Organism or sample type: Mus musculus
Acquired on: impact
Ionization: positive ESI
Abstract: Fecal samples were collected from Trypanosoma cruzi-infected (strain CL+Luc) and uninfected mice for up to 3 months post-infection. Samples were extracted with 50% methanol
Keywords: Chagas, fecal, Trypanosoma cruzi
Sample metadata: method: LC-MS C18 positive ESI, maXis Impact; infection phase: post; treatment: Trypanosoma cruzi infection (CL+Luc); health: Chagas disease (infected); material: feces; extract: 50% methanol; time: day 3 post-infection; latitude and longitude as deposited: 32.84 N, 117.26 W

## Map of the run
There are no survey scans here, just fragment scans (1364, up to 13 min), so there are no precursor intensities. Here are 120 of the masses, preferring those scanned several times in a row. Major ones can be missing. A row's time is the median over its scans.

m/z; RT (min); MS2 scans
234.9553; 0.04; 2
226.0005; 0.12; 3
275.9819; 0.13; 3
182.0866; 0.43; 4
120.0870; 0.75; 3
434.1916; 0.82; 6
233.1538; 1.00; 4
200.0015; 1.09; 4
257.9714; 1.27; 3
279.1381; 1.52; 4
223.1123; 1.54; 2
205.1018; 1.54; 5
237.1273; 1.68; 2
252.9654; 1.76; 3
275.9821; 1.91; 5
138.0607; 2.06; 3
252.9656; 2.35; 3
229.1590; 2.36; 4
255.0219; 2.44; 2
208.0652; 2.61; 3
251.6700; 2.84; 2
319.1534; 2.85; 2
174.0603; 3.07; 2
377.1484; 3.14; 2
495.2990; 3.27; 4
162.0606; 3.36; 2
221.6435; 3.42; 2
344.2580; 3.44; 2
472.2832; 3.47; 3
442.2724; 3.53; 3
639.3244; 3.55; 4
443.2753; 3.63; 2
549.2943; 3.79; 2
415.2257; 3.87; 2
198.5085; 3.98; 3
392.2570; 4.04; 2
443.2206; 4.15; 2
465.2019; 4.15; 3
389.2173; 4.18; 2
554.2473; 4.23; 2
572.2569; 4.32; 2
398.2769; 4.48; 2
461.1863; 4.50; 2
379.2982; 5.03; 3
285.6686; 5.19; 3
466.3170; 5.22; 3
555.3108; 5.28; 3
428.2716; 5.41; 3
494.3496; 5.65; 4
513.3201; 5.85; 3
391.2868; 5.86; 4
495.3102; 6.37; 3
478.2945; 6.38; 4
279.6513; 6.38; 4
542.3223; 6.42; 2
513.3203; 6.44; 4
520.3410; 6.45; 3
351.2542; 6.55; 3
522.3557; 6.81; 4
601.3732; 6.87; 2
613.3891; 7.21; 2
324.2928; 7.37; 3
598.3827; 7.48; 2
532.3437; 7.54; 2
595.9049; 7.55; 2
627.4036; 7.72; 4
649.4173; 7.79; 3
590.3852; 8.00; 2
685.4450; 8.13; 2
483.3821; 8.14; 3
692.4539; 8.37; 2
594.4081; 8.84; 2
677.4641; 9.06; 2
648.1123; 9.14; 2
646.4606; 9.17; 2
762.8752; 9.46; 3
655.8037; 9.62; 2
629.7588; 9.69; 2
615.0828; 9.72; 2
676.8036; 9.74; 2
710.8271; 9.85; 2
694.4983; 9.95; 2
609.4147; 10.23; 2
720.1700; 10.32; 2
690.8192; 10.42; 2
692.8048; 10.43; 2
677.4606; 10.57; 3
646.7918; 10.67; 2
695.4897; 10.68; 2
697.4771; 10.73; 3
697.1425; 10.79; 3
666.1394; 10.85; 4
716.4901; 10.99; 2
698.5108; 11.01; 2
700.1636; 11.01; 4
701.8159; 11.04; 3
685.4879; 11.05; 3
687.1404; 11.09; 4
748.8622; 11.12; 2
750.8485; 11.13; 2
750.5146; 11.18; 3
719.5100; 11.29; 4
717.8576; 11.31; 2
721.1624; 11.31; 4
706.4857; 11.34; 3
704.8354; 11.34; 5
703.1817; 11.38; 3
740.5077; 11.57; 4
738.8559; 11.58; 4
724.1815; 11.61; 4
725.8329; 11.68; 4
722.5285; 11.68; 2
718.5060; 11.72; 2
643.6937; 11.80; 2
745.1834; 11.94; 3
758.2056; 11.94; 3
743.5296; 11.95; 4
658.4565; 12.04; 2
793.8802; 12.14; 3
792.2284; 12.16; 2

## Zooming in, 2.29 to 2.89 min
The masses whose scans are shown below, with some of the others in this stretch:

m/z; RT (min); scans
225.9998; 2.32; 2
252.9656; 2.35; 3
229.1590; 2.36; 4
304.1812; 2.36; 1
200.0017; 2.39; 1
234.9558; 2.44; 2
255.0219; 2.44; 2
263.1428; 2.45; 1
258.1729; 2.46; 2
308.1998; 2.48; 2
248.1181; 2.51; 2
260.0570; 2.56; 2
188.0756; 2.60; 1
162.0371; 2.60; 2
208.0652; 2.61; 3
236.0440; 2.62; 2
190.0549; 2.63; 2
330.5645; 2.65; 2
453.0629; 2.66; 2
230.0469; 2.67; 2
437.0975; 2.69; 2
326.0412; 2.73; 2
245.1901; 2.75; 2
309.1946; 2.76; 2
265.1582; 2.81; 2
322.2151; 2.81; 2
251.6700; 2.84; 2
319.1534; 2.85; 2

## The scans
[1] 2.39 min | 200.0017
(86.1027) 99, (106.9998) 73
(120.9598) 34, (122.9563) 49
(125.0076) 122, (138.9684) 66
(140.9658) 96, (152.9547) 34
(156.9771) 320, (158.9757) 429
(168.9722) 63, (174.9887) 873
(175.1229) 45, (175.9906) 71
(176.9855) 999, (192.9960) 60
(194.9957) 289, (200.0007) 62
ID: Likely inorganic or metal-containing ion. Estimated probability 0.80.

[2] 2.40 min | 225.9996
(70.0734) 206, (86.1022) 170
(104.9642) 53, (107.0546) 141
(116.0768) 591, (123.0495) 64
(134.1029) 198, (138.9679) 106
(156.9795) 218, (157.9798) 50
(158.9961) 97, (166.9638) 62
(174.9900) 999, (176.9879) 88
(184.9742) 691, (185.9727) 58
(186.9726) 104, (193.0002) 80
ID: Likely inorganic or metal-containing ion. A better scan would help confirm this. Estimated probability 0.68.

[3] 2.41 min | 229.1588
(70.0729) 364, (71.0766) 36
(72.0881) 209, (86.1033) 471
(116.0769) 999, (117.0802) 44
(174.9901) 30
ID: Best ion formula, uncertain: C16H21O+. May be an in-source fragment. Some main peaks are unassigned, so the spectrum may be mixed.

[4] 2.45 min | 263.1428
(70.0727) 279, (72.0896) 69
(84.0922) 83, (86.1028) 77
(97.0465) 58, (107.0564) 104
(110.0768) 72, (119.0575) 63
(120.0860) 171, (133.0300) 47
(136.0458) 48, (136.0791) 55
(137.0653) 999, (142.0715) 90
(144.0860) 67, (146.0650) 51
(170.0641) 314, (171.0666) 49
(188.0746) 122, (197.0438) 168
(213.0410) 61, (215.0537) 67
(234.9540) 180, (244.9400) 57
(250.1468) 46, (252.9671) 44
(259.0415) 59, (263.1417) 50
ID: Candidate ion formulas, none certain: C11H23N2O3S+, score 0.13.

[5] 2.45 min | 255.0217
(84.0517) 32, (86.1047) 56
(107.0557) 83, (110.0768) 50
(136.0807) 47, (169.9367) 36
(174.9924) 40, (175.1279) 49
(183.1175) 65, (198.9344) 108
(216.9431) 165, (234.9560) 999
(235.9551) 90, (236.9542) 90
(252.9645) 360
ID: Likely inorganic or metal-containing ion. Estimated probability 0.80.

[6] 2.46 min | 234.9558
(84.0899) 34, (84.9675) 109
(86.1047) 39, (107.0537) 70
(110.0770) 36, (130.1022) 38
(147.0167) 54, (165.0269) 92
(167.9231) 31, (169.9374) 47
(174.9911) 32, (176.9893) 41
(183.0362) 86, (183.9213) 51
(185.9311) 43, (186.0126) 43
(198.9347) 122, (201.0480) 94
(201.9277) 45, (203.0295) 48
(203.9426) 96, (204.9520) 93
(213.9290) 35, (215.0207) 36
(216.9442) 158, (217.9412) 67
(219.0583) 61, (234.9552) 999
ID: Likely inorganic or metal-containing ion. A better scan would help confirm this. Estimated probability 0.77.

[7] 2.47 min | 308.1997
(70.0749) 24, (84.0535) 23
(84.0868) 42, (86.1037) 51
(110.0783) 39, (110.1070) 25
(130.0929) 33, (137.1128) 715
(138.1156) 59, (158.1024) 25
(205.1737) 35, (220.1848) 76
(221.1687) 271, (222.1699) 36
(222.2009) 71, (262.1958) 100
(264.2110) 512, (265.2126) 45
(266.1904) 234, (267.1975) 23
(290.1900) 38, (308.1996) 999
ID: Best ion formula, uncertain: C16H26N3O3+. A better scan would help confirm this.

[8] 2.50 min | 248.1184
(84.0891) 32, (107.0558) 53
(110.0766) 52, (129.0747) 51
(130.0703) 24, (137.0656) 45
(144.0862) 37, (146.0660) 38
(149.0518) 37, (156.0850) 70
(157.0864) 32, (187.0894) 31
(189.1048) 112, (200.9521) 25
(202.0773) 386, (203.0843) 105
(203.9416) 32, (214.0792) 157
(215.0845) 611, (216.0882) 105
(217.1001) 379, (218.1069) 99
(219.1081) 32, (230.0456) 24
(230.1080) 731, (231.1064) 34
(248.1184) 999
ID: Precursor loses H2O to 230.1080, CH2O to 218.1069, C2H6O to 202.0773.

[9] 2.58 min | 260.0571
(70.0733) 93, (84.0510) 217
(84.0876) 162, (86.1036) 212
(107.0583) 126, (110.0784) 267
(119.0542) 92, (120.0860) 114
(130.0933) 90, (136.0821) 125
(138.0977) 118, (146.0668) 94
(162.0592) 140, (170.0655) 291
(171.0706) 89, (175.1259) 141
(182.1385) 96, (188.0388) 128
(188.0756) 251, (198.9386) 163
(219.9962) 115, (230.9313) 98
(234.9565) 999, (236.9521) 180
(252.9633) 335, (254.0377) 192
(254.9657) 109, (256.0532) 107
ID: Reads as iron adduct ion (FeC7H19NO4Na+). Estimated probability 0.63.

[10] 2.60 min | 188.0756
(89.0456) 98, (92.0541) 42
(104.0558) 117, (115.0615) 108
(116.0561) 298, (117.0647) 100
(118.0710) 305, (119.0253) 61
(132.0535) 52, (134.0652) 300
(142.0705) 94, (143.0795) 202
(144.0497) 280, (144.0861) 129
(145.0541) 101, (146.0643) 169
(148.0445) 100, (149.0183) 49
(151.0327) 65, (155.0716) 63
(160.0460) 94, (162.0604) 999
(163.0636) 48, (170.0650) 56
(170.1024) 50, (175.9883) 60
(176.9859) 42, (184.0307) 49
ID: Precursor loses C2H2O to 146.0643, CO2 to 144.0861.

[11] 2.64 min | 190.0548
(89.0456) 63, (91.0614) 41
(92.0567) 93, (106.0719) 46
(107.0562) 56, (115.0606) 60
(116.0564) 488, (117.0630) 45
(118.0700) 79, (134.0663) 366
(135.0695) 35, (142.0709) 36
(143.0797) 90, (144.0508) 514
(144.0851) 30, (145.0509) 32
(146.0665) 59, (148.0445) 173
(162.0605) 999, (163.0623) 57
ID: Likely metal adduct ion. Estimated probability 0.68.

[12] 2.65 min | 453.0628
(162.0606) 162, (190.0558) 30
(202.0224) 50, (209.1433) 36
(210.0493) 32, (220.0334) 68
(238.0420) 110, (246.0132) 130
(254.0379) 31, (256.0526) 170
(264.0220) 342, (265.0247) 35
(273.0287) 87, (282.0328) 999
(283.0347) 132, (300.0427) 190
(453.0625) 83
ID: Candidate ion formulas, none certain: C18H17N2O10S+, score 0.08.

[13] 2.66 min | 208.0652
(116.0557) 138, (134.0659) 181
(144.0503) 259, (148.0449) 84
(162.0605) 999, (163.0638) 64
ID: Best ion formula, uncertain: C7H14NO4S+. A better scan would help confirm this. Estimated probability 0.70.
Peak assignments: 148.0449 = C5H10NO2S+ loss of C2H4O2; 162.0605 = C6H12NO2S+ loss of CH2O2

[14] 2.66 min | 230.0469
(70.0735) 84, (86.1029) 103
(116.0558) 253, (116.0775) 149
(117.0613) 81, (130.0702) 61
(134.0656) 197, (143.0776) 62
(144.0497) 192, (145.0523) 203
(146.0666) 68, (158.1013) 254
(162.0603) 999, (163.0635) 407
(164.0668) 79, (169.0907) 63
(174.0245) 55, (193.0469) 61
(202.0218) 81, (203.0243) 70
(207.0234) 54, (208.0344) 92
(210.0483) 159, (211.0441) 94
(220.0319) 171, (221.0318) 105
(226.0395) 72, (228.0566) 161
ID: Best ion formula, uncertain: C7H13NNaO4S+. This ion alone may not settle the call. Some main peaks are unassigned, so the spectrum may be mixed.

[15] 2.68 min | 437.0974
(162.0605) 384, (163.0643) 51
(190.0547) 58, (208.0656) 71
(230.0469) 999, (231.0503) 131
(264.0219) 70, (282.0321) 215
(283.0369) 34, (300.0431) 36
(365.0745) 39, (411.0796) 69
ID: Best ion formula, uncertain: C20H18N2NaO8+. Estimated probability 0.87.
Peak assignments: 230.0469 = C12H8NO4+; 411.0796 = C18H16N2NaO8+ loss of C2H2

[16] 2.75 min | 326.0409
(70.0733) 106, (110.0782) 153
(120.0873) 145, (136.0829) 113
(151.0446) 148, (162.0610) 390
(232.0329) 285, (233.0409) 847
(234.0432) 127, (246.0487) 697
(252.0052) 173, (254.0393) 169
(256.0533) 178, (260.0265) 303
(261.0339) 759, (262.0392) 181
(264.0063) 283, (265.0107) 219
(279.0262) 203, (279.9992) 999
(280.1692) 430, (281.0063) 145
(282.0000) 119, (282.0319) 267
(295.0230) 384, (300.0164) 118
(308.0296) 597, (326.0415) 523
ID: Ion formula C11H12N5O3S2+; adduct and structure open.

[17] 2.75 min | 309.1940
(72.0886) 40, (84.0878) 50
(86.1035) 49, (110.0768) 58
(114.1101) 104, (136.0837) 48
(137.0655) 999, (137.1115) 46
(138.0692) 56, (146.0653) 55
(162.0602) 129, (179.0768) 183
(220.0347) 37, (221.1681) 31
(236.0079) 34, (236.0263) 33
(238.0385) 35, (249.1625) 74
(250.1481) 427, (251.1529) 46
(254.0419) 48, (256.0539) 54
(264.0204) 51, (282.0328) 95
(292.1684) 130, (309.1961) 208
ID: Ion formula C15H25N4O3+; adduct and structure open. A better scan would help confirm this.

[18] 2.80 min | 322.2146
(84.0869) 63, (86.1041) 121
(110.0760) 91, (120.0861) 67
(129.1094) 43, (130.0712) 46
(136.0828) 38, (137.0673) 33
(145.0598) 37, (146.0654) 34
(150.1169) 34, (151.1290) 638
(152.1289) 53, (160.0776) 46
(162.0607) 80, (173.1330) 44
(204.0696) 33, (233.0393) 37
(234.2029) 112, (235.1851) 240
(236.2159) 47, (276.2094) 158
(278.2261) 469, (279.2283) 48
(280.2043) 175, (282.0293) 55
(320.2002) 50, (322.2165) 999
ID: Precursor loses C2H2O to 280.2043, CO2 to 278.2261, CH2O2 to 276.2094.

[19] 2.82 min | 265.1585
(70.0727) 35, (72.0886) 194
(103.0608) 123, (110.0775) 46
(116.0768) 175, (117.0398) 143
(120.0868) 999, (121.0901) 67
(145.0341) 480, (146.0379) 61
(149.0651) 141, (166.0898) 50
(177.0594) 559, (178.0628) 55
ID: Likely formula C14H20N2O3 ([M+H]+, ion C14H21N2O3+). Some main peaks are unassigned, so the spectrum may be mixed.

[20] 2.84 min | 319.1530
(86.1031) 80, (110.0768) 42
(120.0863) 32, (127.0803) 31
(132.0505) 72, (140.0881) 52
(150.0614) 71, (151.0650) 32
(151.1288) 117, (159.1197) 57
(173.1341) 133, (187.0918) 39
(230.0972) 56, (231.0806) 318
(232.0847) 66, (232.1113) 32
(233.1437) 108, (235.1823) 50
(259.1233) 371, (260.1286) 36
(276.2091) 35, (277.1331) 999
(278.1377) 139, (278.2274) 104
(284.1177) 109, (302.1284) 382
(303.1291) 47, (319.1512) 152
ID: Best ion formula, uncertain: C14H19N6O3+. A better scan would help confirm this. Estimated probability 0.73.
Peak assignments: 277.1331 = C13H17N4O3+ loss of CH2N2; 284.1177 = C14H14N5O2+ loss of H2O + NH3; 302.1284 = C14H16N5O3+ loss of NH3; 319.1512 = C14H19N6O3+ precursor

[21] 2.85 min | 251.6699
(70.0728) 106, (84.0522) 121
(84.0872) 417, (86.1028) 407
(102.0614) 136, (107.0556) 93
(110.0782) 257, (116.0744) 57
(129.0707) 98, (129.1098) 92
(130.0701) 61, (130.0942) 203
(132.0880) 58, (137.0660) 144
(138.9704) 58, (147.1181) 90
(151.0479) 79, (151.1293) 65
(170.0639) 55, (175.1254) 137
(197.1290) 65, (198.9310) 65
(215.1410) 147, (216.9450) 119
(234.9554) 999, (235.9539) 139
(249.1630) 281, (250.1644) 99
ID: Not annotated.

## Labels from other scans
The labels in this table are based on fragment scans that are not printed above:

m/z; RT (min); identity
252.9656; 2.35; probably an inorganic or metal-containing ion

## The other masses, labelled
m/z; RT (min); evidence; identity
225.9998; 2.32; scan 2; probably an inorganic or metal-containing ion
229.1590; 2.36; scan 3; tentatively C16H21O+ (the spectrum may be mixed)
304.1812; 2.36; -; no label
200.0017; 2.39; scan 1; probably an inorganic or metal-containing ion
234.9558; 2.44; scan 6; probably an inorganic or metal-containing ion
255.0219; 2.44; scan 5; probably an inorganic or metal-containing ion
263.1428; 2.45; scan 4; no label
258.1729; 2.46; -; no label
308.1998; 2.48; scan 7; tentatively C16H26N3O3+
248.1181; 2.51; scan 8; no label
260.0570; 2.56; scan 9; probably an iron adduct ion
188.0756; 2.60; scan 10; no label
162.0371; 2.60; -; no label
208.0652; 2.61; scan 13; tentatively C7H14NO4S+
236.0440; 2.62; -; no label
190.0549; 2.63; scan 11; probably a metal adduct ion
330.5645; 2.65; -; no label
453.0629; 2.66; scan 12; no label
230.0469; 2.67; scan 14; tentatively C7H13NNaO4S+ (the spectrum may be mixed)
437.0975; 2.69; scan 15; tentatively C20H18N2NaO8+
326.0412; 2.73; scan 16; probably C11H12N5O3S2+
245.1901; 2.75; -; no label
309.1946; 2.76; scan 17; probably C15H25N4O3+
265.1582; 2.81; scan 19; probably C14H20N2O3 [M+H]+ (the spectrum may be mixed)
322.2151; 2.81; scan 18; no label
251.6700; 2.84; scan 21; no label
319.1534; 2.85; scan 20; tentatively C14H19N6O3+